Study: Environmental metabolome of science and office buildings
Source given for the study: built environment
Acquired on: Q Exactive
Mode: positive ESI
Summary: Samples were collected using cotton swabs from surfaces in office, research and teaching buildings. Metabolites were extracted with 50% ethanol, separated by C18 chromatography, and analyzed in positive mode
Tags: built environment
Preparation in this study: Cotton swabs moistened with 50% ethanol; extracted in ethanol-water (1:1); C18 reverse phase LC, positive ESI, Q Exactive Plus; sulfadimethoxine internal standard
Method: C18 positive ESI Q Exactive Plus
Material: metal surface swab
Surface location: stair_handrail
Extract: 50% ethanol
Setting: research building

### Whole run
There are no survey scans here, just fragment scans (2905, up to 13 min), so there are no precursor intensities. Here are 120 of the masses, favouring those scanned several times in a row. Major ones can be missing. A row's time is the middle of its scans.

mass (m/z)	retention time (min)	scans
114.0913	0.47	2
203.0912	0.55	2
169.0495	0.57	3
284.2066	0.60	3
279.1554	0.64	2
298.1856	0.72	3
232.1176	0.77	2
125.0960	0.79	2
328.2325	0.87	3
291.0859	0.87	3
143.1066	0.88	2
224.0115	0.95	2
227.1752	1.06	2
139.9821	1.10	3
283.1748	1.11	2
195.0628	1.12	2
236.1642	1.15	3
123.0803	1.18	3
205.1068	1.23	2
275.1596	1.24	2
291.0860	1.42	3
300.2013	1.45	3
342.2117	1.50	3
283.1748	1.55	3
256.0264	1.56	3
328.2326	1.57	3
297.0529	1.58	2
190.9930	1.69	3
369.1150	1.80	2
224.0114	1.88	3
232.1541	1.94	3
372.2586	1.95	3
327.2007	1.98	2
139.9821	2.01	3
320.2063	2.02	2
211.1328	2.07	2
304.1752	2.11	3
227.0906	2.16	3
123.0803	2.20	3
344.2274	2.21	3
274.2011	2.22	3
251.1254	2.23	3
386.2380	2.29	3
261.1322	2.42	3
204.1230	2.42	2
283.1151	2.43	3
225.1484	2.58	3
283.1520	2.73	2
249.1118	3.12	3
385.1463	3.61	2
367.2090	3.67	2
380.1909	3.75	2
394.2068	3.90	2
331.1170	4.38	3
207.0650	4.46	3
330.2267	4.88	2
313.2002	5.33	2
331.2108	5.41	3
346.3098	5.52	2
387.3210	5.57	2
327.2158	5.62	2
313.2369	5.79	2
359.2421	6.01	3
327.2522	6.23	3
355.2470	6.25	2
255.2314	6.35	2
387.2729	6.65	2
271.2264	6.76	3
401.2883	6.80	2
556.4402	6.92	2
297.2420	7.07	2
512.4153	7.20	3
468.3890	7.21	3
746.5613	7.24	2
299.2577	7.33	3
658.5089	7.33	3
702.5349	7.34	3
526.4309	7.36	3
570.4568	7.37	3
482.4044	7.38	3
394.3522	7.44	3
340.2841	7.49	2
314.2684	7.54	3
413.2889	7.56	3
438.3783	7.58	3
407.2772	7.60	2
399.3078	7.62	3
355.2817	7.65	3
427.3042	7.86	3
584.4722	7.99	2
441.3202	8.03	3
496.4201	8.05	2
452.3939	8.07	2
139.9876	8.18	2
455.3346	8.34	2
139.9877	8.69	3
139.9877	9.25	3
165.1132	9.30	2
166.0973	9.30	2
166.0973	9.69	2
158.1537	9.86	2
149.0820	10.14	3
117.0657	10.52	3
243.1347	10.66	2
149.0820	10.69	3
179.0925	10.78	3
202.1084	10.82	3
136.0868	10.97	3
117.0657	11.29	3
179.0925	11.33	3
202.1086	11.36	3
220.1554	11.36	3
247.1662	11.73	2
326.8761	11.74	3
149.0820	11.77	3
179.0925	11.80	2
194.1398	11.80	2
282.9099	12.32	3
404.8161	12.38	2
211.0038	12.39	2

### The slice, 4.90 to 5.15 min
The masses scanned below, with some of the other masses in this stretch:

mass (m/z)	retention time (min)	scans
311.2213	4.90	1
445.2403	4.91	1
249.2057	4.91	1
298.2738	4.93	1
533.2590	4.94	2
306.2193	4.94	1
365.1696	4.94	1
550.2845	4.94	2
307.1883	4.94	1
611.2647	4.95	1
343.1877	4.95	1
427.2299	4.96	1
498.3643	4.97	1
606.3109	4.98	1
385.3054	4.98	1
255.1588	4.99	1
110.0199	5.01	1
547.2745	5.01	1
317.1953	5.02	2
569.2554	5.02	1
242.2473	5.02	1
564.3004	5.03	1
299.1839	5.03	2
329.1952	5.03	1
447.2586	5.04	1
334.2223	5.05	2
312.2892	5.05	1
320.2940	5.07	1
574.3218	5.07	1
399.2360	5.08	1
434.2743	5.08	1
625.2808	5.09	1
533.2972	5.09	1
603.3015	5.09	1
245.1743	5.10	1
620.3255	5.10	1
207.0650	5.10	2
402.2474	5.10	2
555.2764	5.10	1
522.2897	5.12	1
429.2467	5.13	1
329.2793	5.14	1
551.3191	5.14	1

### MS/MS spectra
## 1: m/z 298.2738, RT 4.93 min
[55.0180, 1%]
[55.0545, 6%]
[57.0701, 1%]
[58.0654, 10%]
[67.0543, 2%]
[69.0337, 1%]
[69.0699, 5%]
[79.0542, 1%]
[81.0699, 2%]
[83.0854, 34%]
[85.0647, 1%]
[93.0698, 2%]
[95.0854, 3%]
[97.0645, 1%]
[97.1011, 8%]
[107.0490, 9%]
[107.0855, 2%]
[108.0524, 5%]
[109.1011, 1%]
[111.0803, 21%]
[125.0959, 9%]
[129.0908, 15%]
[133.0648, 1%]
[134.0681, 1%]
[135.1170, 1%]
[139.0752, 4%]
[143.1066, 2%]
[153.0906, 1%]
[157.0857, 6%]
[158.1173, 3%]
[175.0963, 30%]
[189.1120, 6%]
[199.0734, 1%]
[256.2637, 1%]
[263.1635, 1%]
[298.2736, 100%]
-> Fragments: 129.0908 C7H13O2+, 111.0803 C7H11O+, 83.0854 C6H11+. The ion is C18H36NO2+.

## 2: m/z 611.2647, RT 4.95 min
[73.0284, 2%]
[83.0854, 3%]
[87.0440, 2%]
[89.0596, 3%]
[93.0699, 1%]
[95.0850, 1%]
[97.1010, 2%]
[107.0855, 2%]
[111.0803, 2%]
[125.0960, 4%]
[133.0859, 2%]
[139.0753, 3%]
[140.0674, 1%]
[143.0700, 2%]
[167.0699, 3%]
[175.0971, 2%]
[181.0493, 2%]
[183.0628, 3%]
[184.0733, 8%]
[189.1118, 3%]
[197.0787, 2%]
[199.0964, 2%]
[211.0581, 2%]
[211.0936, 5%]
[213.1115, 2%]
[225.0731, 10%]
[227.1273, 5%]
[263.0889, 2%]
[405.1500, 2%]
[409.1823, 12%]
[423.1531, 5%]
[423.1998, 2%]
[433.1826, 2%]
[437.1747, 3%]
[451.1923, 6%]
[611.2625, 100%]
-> Small ions: 139.0753 C8H11O2+, 125.0960 C8H13O+, 97.1010 C7H13+, 89.0596 C4H9O2+, 83.0854 C6H11+. Commonly read as 89.0596 (polyethylene glycol unit), though other structures fit. No confident formula. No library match.

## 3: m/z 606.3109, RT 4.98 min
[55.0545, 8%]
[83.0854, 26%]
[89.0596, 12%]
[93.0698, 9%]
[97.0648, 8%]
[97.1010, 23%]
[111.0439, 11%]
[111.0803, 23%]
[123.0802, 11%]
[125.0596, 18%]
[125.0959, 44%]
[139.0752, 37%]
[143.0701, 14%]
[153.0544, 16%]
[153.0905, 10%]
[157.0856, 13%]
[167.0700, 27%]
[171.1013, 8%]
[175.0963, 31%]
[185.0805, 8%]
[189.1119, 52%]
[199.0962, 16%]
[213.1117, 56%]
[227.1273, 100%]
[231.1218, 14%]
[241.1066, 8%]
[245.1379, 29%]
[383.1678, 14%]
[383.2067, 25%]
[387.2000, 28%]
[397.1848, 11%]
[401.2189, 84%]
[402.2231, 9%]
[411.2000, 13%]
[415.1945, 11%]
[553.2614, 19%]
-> Small ions: 139.0752 C8H11O2+, 125.0959 C8H13O+, 111.0803 C7H11O+, 97.1010 C7H13+, 83.0854 C6H11+. No confident formula. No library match.

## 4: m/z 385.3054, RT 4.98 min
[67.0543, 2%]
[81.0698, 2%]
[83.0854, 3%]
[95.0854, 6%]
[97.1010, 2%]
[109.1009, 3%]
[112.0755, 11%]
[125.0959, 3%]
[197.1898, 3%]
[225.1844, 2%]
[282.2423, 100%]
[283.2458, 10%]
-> Peaks explained: 282.2423 C17H32NO2+, 95.0854 C7H11+. Level 3: related to the [M]+ ion of Myristamidopropyl betaine, CCCCCCCCCCCCCC(=O)NCCC[N+](C)(C)CC(=O)O, with +O -H2 (+13.9793 Da). (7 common, 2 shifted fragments) Ion formula C21H41N2O4+. Reads as CH2 oxidized to a carbonyl. Treat the relationship as a lead only.

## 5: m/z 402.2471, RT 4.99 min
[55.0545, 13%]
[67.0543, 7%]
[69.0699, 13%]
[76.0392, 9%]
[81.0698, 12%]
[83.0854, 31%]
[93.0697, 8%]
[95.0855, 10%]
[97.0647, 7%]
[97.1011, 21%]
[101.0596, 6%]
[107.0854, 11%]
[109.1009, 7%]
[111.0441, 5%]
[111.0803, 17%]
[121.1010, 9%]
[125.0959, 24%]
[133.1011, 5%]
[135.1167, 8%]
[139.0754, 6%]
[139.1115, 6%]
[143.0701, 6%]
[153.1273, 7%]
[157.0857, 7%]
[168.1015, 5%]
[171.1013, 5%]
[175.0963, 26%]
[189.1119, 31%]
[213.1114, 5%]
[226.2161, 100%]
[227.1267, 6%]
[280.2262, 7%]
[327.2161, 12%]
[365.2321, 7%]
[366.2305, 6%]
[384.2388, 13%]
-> C20H36NO7+; most likely C20H35NO7 as [M+H]+. No structure assigned.

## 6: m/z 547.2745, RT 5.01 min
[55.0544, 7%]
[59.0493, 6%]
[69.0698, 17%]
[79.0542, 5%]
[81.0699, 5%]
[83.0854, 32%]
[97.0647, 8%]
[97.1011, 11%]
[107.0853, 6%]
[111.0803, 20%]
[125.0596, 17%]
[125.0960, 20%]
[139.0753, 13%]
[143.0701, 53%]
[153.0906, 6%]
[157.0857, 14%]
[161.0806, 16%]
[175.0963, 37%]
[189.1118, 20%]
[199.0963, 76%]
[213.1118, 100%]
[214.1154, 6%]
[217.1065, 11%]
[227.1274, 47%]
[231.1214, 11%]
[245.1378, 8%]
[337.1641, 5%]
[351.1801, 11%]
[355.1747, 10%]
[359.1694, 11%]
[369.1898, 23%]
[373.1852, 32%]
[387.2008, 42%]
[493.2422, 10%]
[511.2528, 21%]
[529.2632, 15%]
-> Best ion formula, uncertain: C26H43O12+. Another ion of the same compound would help confirm this.

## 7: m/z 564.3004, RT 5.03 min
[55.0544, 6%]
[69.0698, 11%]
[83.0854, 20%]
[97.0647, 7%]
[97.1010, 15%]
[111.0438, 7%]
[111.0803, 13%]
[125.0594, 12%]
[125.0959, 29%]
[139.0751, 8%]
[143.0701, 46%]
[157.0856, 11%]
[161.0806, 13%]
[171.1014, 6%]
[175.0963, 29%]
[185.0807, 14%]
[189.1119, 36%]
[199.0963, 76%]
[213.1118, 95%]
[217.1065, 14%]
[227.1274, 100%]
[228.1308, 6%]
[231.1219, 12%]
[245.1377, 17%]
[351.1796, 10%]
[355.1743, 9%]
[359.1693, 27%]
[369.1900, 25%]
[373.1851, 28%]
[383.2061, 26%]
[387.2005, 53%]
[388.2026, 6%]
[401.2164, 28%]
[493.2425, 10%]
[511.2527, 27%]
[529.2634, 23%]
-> Fragment formulas: 227.1274 C12H19O4+, 213.1118 C11H17O4+. C26H46NO12+; most likely C26H42O12 as [M+NH4]+. No structure assigned.

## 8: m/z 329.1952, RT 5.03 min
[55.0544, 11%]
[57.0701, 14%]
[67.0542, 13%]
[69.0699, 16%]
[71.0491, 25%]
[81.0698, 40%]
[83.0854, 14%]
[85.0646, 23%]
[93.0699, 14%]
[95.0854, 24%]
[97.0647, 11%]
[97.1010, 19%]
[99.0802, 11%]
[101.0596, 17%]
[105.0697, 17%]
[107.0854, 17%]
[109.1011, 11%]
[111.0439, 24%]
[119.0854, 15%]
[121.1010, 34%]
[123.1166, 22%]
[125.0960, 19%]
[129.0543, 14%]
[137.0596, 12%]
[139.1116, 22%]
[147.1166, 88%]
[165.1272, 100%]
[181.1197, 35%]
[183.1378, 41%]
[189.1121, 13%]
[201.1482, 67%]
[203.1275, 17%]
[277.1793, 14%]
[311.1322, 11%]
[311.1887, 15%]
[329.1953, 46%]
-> The ion is C17H29O6+.

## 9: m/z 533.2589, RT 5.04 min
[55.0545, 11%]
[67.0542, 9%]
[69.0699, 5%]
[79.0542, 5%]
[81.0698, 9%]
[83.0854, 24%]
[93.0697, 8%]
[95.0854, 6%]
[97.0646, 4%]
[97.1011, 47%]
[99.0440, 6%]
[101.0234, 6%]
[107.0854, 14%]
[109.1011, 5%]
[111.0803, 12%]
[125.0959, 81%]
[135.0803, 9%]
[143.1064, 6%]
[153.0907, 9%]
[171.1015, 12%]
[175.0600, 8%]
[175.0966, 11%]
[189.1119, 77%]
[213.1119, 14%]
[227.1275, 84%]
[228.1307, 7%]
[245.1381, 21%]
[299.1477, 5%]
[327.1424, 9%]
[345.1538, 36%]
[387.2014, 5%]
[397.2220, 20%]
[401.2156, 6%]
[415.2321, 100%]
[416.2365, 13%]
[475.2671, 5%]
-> Assigned ions: 415.2321 C21H35O8+, 227.1275 C12H19O4+, 189.1119 C9H17O4+, 125.0959 C8H13O+. Formula only (level 4): C25H40O12, [M+H]+.

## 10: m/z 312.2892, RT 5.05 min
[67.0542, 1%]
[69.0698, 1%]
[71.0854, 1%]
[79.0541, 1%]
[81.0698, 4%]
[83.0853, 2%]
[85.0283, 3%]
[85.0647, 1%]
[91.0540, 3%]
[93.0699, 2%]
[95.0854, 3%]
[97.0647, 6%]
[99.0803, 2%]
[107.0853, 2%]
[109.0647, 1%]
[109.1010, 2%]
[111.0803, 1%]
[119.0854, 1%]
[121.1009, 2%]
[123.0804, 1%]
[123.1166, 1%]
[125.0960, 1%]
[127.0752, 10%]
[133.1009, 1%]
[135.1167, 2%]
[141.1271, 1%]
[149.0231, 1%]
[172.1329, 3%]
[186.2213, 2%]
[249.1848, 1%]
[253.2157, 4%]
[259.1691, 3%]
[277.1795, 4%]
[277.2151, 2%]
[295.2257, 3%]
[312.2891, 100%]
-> Precursor loses C3H9N to 253.2157. Fragment formulas: 253.2157 C16H29O2+, 172.1329 C9H18NO2+, 127.0752 C7H11O2+, 97.0647 C6H9O+, 95.0854 C7H11+, 81.0698 C6H9+. C19H38NO2+; most likely C19H38NO2 as [M]+. No structure assigned.

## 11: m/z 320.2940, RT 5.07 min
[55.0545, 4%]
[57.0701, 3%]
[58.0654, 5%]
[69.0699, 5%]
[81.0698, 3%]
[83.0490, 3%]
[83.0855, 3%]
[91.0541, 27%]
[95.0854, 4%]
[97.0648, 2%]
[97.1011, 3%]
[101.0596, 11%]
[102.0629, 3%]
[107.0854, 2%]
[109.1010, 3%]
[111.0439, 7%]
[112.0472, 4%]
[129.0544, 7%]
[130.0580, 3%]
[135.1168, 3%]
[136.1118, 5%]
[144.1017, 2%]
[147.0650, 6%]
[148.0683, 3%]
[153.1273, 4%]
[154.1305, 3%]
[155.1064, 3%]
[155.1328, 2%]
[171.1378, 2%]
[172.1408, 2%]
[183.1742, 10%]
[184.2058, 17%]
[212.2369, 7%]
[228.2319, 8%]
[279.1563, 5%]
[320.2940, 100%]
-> Assigned ions: 228.2319 C14H30NO+, 212.2369 C14H30N+, 184.2058 C12H26N+, 183.1742 C12H23O+, 91.0541 C7H7+, 69.0699 C5H9+. Best ion formula, uncertain: C21H38NO+.
Chance of each structure for C21H38NO [M]+: 0.28 benzyl-(2-hydroxydodecyl)-dimethylazanium, CCCCCCCCCCC(O)C[N+](C)(C)Cc1ccccc1 | 0.72 none of these

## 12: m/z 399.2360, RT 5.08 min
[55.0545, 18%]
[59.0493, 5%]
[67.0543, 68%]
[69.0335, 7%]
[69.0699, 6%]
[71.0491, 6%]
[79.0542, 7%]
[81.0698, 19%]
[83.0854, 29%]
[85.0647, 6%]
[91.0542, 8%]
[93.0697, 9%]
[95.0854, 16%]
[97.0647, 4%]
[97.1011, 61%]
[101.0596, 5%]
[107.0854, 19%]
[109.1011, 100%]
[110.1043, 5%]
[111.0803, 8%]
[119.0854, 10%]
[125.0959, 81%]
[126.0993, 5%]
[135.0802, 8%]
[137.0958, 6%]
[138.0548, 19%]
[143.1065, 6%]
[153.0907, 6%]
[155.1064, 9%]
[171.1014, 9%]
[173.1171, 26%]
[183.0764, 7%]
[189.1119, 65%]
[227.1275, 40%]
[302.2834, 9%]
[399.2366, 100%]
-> C21H35O7+; most likely C21H34O7 as [M+H]+. No structure assigned. This scan alone may not settle the call.

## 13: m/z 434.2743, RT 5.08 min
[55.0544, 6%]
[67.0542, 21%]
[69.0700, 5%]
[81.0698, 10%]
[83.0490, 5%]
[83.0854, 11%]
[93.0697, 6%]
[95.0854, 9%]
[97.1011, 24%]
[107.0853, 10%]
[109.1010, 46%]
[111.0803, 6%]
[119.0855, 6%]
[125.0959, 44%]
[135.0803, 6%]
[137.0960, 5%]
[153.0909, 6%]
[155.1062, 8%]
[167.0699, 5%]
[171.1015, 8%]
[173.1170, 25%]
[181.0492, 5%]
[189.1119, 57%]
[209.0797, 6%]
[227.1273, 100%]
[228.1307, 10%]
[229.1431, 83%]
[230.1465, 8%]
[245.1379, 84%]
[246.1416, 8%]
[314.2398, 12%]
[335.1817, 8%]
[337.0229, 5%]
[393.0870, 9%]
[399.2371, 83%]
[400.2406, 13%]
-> Precursor loses H2O + NH3 to 399.2371. Assigned ions: 245.1379 C12H21O5+, 227.1273 C12H19O4+. C21H40NO8+; most likely C21H36O8 as [M+NH4]+. No structure assigned.

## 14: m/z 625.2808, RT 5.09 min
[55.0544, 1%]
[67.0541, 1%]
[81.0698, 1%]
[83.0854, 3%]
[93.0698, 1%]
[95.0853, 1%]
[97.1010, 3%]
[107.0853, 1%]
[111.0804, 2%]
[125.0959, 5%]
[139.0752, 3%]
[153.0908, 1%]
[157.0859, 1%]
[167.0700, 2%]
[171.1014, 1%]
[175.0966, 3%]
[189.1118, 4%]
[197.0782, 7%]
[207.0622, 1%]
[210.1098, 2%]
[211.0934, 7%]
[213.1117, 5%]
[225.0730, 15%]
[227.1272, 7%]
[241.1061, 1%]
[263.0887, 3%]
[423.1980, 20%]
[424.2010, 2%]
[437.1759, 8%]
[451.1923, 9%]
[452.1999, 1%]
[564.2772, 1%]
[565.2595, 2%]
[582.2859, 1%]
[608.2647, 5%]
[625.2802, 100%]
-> C29H46NaO13+; most likely C29H46O13 as [M+Na]+. No structure assigned. Another ion of the same compound would help confirm this.

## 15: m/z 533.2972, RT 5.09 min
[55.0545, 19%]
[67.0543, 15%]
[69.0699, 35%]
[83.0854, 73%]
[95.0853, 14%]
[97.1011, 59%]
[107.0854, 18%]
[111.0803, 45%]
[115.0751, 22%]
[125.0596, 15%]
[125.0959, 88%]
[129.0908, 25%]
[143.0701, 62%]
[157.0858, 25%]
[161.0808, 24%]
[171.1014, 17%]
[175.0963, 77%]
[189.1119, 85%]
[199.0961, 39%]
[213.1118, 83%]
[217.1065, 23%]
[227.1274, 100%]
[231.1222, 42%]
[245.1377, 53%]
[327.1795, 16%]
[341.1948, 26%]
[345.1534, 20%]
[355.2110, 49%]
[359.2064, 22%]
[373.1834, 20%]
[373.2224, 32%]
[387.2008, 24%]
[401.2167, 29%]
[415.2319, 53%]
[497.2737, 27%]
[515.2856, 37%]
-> Precursor loses H2O to 515.2856. Small ions: 143.0701 C7H11O3+, 125.0959 C8H13O+, 111.0803 C7H11O+, 97.1011 C7H13+, 83.0854 C6H11+. Formula candidates: C27H41N4O7+, score 0.26. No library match.

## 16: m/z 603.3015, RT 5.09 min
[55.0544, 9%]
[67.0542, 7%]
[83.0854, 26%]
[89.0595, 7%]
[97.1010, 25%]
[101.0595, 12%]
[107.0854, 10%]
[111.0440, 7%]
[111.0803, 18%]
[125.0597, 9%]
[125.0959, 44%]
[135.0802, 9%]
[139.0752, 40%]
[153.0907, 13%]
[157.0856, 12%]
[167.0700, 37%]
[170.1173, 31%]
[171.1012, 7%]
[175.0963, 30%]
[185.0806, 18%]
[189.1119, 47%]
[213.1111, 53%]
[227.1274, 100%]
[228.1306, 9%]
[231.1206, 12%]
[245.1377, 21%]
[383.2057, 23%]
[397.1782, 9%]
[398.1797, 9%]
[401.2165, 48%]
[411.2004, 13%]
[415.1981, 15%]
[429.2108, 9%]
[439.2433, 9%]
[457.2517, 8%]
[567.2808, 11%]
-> Precursor loses 2 H2O to 567.2808. C29H47O13+; most likely C29H46O13 as [M+H]+. No structure assigned.

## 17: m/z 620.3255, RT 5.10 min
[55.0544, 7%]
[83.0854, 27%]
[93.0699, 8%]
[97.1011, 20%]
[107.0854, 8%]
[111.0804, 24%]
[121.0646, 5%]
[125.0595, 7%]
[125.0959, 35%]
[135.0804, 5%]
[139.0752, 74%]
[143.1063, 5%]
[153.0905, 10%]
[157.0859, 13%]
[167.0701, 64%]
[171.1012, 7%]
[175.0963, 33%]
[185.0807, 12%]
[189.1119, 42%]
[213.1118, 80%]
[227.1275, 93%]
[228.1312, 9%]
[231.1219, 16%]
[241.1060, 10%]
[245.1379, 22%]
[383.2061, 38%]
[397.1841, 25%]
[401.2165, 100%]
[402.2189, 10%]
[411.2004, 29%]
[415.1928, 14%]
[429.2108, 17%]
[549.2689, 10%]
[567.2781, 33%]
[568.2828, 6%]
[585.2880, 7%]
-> Elutes with scan 14, and together they fit one molecule, C29H46O13, as [M+Na]+ there and [M+NH4]+ here. So this ion is probably C29H50NO13+.

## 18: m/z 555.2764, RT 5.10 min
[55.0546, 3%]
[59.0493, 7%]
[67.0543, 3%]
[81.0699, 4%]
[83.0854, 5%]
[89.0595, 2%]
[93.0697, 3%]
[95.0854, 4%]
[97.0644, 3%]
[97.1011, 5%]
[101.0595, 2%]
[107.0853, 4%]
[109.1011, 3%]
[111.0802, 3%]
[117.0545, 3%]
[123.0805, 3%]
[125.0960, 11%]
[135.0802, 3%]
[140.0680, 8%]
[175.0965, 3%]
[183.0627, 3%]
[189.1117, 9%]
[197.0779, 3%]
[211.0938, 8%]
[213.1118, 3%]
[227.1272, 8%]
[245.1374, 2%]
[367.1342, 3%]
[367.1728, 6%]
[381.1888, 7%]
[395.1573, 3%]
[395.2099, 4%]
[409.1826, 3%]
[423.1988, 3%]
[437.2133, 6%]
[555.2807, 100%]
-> Small ions: 125.0960 C8H13O+, 97.1011 C7H13+, 95.0854 C7H11+, 83.0854 C6H11+, 59.0493 C3H7O+. No confident formula. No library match.

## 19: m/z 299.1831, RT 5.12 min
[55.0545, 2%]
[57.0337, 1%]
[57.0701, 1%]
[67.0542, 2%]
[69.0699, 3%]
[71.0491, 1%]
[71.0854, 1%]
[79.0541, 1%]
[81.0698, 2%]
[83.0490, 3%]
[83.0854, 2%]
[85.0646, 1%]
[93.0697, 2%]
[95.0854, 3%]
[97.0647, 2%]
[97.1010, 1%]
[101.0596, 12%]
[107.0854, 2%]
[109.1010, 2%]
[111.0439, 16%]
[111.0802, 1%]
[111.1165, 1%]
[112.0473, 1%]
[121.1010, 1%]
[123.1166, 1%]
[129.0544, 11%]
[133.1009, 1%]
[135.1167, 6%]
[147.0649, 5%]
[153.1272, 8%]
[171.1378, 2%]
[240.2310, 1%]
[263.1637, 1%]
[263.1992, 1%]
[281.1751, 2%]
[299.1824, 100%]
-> C14H28NaO5+; most likely C14H28O5 as [M+Na]+. No structure assigned. Another ion of the same compound would help confirm this.

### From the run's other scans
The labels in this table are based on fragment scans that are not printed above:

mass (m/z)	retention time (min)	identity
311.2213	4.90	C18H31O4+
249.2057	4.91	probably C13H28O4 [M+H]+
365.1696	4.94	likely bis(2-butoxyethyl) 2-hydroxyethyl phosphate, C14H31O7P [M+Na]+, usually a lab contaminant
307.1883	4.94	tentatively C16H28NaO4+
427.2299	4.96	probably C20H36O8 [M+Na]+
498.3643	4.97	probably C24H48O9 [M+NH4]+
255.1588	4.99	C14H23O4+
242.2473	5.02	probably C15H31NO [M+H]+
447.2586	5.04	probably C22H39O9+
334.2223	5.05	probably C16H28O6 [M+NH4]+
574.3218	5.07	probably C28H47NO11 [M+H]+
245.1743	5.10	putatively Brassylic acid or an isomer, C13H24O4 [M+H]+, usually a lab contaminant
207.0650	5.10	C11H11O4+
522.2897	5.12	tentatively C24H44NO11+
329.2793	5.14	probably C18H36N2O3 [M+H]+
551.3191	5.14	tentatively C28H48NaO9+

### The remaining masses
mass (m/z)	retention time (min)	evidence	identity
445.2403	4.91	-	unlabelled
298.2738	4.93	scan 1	C18H36NO2+
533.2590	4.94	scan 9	probably C25H40O12 [M+H]+
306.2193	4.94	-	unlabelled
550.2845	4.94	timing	probably [M+NH4]+ of the molecule that gives 533.2590 (C25H40O12)
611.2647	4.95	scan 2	unlabelled
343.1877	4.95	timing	probably [M+H]+ of the molecule that gives 365.1696 (likely bis(2-butoxyethyl) 2-hydroxyethyl phosphate), usually a lab contaminant
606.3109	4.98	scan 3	unlabelled
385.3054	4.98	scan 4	C21H41N2O4+
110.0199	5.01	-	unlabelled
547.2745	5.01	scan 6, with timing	probably [M+H]+ of the molecule that gives 564.3004 (C26H42O12)
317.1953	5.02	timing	probably [M+H]+ of the molecule that gives 334.2223 (C16H28O6)
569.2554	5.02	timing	probably [M+Na]+ of the molecule that gives 564.3004 (C26H42O12)
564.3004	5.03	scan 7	probably C26H42O12 [M+NH4]+
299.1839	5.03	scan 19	probably C14H28O5 [M+Na]+
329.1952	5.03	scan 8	C17H29O6+
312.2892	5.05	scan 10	probably C19H38NO2 [M]+
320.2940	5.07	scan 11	tentatively C21H38NO+
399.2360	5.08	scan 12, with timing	probably [M+H-H2O]+ of the molecule that gives 434.2743 (C21H36O8)
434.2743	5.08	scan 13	probably C21H36O8 [M+NH4]+
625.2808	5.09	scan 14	probably C29H46O13 [M+Na]+
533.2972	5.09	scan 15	unlabelled
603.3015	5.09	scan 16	probably C29H46O13 [M+H]+
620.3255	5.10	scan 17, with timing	probably [M+NH4]+ of the molecule that gives 625.2808 (C29H46O13)
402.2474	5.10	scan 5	probably C20H35NO7 [M+H]+
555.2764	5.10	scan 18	unlabelled
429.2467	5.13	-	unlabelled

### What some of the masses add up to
- At 4.94 min, 2 masses probably come from one molecule, C25H40O12: 533.2590 [M+H]+ and 550.2845 [M+NH4]+.
- At 4.94 min, 2 masses probably come from one molecule, likely bis(2-butoxyethyl) 2-hydroxyethyl phosphate (C14H31O7P), usually a lab contaminant: 365.1696 [M+Na]+ and 343.1877 [M+H]+.
- At 5.03 min, 3 masses probably come from one molecule, C26H42O12: 564.3004 [M+NH4]+, 547.2745 [M+H]+ and 569.2554 [M+Na]+.
- At 5.05 min, 2 masses probably come from one molecule, C16H28O6: 334.2223 [M+NH4]+ and 317.1953 [M+H]+.
- At 5.08 min, 2 masses probably come from one molecule, C21H36O8: 434.2743 [M+NH4]+ and 399.2360 [M+H-H2O]+.
- At 5.09 min, 2 masses probably come from one molecule, C29H46O13: 625.2808 [M+Na]+ and 620.3255 [M+NH4]+.